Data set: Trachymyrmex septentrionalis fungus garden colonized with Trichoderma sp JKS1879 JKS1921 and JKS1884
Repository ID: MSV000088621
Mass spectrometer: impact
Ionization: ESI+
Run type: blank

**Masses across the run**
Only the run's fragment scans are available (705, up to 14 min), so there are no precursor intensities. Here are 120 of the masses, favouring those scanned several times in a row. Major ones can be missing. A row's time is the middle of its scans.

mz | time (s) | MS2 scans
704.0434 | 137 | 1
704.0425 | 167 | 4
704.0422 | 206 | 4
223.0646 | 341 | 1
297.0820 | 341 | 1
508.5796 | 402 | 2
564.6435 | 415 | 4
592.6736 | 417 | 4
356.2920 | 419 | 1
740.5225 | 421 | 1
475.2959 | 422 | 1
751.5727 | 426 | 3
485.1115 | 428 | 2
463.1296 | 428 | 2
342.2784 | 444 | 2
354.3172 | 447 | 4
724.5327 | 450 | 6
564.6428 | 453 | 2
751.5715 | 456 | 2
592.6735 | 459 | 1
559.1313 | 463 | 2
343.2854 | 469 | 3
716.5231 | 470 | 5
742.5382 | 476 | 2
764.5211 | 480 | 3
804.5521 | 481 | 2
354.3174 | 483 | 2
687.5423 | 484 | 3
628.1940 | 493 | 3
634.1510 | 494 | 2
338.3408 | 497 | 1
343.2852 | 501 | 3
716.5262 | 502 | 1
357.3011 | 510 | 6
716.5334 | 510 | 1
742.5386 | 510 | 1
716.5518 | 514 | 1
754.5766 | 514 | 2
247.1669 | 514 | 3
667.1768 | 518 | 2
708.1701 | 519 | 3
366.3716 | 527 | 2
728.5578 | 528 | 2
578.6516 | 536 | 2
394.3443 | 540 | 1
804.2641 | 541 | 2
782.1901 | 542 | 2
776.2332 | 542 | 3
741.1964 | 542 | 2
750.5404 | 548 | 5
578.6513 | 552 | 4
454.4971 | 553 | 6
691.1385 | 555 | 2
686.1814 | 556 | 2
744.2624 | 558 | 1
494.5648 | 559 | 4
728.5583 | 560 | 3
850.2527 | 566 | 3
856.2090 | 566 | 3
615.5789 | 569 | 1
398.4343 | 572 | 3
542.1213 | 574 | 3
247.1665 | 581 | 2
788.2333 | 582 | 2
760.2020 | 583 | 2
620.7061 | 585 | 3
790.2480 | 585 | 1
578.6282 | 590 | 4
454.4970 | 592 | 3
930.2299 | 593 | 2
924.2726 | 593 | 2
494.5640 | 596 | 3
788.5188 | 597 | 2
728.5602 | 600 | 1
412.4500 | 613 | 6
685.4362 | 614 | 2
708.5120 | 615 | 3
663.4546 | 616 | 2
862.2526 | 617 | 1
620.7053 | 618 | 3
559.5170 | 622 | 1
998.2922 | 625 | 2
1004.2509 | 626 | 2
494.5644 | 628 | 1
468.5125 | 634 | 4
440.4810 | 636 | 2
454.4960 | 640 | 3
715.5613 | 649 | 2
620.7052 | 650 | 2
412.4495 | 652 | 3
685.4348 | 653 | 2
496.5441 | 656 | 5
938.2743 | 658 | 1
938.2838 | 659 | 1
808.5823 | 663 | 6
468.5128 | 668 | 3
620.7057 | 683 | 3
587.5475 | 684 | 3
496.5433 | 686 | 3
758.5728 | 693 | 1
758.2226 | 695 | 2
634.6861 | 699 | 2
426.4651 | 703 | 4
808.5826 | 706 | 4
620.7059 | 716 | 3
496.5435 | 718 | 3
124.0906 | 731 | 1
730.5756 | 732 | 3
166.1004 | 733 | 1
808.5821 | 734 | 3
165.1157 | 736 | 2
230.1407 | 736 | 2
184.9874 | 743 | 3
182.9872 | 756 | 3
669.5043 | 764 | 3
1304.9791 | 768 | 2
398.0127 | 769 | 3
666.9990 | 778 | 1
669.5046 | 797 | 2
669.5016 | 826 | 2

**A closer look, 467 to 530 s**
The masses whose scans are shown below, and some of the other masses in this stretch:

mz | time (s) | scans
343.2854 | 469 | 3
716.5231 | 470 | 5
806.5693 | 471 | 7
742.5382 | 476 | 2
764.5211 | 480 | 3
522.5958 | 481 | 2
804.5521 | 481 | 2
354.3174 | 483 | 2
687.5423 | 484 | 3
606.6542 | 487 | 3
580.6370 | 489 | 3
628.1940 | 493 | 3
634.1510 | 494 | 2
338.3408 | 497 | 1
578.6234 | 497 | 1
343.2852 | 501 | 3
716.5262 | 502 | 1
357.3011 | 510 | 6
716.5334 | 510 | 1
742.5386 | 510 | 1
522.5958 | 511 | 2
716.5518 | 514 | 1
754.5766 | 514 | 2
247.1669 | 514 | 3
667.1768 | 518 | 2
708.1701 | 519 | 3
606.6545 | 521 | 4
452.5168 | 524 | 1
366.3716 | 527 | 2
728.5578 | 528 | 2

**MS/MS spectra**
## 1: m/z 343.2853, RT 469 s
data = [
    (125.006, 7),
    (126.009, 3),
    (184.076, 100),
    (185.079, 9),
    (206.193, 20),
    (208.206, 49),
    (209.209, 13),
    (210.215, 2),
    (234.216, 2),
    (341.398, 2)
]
Formula candidates: C21H35N4+, score 0.12. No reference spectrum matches.

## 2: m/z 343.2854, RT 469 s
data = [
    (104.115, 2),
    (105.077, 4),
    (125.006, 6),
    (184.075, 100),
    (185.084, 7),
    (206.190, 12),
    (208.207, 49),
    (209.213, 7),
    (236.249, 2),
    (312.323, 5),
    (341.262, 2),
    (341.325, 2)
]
Formula candidates: C21H35N4+, score 0.11. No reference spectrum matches.

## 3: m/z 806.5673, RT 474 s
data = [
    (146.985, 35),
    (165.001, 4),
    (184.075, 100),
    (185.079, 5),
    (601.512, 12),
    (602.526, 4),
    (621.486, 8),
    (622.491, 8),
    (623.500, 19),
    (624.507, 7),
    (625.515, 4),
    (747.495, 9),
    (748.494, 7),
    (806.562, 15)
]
C46H81NO8P+; most likely C46H80NO8P as [M+H]+. No structure assigned. Class: Glycerophospholipids.

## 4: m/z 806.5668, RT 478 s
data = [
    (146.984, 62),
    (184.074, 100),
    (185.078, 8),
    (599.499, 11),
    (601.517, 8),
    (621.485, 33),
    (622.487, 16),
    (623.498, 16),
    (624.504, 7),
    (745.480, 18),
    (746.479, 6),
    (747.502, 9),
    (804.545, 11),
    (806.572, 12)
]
C46H81NO8P+; most likely C46H80NO8P as [M+H]+. No structure assigned. Class: Glycerophospholipids. A better scan would help confirm this.

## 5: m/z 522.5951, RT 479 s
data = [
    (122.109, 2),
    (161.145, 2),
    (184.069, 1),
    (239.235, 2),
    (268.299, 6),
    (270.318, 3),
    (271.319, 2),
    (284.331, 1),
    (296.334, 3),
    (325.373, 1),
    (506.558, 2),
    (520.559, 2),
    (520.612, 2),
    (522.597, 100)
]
Ion formula probably C36H76N+.

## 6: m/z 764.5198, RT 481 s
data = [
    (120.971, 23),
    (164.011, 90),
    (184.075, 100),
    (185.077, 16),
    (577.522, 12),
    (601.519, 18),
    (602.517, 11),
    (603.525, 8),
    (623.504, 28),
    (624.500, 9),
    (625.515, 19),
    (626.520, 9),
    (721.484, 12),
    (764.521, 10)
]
Ion formula C41H76NNaO8P+; adduct and structure open. Class: Glycerophospholipids.

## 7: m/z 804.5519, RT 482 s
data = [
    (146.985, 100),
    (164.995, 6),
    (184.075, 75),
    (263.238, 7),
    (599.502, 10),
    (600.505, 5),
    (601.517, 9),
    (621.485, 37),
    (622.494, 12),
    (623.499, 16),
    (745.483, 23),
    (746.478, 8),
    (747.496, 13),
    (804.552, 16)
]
Losses from the precursor: C3H9N to 745.483. Tentatively the lipid PC 36:4 (C44H80NO8P, [M+Na]+).

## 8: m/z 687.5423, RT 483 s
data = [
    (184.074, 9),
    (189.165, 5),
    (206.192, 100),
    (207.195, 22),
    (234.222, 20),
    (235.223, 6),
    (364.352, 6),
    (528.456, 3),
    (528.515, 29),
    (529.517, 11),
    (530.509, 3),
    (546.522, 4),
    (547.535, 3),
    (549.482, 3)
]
Likely the lipid PE-Cer 36:2;O2 (C38H75N2O6P, [M+H]+).

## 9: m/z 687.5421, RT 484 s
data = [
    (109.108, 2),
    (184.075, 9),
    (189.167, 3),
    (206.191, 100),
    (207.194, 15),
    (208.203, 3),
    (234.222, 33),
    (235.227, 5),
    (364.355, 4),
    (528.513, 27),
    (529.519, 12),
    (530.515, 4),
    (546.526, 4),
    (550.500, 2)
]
Likely the lipid PE-Cer 36:2;O2 (C38H75N2O6P, [M+H]+).

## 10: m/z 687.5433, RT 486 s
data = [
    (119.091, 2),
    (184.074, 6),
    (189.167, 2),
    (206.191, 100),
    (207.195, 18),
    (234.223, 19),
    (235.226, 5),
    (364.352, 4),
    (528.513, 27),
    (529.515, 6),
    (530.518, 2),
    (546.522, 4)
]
Likely the lipid PE-Cer 36:2;O2 (C38H75N2O6P, [M+H]+).

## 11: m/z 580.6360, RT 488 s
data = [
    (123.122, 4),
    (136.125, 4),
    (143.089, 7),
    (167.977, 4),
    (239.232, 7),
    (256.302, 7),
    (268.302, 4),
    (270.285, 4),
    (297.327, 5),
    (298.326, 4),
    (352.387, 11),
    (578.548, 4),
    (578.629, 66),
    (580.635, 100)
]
Formula candidates: C39H82NO+, score 0.19. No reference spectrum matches.

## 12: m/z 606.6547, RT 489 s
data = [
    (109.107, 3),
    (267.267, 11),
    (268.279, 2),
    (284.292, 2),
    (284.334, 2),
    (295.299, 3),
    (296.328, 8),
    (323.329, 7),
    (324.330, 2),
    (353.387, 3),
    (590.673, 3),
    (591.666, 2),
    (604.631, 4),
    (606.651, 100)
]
Formula: undetermined. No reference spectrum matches.

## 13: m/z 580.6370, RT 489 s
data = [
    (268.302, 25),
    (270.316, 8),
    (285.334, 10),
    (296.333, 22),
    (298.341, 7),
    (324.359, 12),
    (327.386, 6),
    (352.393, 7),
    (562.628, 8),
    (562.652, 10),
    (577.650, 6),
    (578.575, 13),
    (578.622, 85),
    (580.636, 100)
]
Formula candidates: C39H82NO+, score 0.67. Top candidate: [M+H]+ of C39H81NO. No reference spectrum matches.

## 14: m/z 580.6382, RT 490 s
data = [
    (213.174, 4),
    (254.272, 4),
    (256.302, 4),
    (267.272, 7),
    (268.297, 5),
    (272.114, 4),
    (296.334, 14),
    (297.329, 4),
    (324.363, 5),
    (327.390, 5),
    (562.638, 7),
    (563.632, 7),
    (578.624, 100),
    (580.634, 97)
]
Formula candidates: C39H82NO+, score 0.49. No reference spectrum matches.

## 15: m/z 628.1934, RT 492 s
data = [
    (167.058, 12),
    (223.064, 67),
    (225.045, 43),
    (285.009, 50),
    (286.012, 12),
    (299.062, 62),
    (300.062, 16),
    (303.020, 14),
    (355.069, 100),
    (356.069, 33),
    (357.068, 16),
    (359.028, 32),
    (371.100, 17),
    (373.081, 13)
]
Likely siloxane background ion.

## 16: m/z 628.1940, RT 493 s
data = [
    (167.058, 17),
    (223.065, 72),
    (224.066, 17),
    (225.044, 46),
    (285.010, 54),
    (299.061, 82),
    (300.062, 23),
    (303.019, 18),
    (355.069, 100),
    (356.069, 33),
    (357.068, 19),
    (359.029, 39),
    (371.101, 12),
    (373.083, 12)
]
Likely siloxane background ion.

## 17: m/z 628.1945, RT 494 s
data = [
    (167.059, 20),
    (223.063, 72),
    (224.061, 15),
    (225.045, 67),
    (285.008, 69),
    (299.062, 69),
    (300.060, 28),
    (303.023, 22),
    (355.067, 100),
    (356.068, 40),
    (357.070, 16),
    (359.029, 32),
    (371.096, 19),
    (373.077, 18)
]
Likely siloxane background ion.

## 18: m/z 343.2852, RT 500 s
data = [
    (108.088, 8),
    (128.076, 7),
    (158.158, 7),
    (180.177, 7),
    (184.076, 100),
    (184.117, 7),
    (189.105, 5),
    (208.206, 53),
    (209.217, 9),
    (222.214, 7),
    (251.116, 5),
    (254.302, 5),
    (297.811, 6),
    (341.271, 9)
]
Formula candidates: C21H35N4+, score 0.14. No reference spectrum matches.

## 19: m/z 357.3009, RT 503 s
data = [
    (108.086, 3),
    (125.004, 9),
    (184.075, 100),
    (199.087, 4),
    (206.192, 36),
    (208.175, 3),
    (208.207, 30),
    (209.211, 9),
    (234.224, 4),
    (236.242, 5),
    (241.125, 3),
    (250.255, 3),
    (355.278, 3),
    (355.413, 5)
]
Formula candidates: C22H37N4+, score 0.31. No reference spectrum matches.

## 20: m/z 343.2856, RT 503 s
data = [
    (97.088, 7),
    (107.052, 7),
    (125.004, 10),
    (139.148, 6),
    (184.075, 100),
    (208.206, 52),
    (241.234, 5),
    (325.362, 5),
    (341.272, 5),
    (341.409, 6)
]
Formula candidates: C21H35N4+, score 0.22. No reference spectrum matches.

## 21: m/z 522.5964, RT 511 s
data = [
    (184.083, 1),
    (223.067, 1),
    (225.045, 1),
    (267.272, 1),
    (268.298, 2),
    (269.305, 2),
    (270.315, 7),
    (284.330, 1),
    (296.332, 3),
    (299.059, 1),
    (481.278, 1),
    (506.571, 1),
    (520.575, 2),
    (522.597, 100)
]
Ion formula C36H76N+; adduct and structure open.

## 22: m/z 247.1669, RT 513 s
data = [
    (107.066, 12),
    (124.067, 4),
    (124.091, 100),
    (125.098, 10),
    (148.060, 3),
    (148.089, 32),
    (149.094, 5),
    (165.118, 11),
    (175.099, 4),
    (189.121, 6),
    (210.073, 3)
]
Ion formula probably C12H19N6+. A better scan would help confirm this. Some main peaks are unassigned, so the spectrum may be mixed.

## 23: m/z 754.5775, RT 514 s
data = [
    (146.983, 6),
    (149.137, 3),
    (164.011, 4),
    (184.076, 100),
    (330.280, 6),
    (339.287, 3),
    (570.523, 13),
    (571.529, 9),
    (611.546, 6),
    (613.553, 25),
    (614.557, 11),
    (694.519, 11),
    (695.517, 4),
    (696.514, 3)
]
Ion formula probably C43H81NO7P+. Class: Glycerophospholipids.

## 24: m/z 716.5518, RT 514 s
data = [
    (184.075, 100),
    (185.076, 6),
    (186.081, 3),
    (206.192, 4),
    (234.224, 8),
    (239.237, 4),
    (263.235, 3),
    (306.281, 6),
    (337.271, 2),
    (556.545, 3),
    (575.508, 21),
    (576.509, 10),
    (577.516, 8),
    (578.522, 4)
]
C40H79NO7P+; most likely C40H78NO7P as [M+H]+. No structure assigned. Class: Glycerophospholipids.

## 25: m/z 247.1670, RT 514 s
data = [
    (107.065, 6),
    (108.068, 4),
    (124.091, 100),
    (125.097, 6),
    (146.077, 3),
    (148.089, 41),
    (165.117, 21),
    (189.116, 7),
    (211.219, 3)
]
Ion formula probably C12H19N6+. A better scan would help confirm this. Some main peaks are unassigned, so the spectrum may be mixed.

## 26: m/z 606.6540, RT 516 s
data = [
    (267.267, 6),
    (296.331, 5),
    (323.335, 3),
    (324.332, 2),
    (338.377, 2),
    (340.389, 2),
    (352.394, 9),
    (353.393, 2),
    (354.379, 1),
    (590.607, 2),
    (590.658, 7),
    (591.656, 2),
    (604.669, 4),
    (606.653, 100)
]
Ion formula probably C41H84NO+. A better scan would help confirm this.

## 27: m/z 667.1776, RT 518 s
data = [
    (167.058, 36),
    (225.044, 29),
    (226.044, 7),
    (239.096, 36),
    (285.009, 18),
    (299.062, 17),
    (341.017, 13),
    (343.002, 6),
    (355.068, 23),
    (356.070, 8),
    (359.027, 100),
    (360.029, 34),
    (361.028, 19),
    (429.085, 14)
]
Likely siloxane background ion.

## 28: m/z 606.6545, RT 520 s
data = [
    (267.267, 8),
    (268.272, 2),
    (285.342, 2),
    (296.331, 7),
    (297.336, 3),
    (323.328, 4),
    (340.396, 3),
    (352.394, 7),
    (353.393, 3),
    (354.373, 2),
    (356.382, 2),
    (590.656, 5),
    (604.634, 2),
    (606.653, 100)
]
Ion formula probably C41H84NO+. A better scan would help confirm this.

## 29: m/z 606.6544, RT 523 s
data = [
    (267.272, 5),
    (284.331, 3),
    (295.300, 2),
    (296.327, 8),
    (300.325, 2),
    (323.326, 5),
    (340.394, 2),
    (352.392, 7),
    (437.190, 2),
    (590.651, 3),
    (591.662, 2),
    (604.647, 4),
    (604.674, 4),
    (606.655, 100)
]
Ion formula probably C41H84NO+. A better scan would help confirm this.

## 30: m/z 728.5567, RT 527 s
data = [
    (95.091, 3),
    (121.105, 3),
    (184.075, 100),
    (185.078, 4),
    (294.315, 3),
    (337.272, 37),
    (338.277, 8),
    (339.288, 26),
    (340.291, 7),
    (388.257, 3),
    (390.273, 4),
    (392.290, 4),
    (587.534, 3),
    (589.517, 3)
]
Ion formula C41H79NO7P+; adduct and structure open. Class: Glycerophospholipids.

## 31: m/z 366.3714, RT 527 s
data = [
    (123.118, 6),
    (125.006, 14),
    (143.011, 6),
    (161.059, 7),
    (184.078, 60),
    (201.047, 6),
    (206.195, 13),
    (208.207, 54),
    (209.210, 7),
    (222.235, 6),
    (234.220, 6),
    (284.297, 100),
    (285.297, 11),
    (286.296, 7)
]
C24H48NO+; most likely C24H47NO as [M+H]+. No structure assigned.
Structure candidates for C24H47NO [M+H]+, most likely first: N-cyclohexyloctadecanamide, CCCCCCCCCCCCCCCCCC(=O)NC1CCCCC1 (46%); none of these (54%)

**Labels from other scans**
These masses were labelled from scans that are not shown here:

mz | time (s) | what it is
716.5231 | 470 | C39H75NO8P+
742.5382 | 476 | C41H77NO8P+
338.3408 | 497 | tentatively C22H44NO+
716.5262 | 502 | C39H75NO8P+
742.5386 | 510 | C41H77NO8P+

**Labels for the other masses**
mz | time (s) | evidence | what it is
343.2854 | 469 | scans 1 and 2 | no label
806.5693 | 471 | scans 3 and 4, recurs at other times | probably C46H80NO8P [M+H]+ (perhaps background, or a peak's tail)
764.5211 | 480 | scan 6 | C41H76NNaO8P+
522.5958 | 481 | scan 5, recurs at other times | tentatively C36H76N+ (perhaps background, or a peak's tail)
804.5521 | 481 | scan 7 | tentatively PC 36:4, C44H80NO8P [M+Na]+
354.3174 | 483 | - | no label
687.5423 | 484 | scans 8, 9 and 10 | likely PE-Cer 36:2;O2, C38H75N2O6P [M+H]+
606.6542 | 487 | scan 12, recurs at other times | no label (perhaps background, or a peak's tail)
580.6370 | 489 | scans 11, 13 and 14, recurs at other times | no label (perhaps background, or a peak's tail)
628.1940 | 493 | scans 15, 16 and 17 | probably a siloxane background ion
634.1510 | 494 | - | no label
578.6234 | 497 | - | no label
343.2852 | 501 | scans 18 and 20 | no label
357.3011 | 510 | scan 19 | no label
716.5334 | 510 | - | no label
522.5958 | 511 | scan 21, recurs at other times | probably C36H76N+ (perhaps background, or a peak's tail)
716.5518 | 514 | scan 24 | probably C40H78NO7P [M+H]+
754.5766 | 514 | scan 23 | tentatively C43H81NO7P+
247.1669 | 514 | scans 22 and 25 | tentatively C12H19N6+ (the spectrum may be mixed)
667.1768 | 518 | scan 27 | probably a siloxane background ion
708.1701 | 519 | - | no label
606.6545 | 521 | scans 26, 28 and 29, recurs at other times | tentatively C41H84NO+ (perhaps background, or a peak's tail)
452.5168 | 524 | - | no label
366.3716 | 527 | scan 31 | probably C24H47NO [M+H]+
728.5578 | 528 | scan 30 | C41H79NO7P+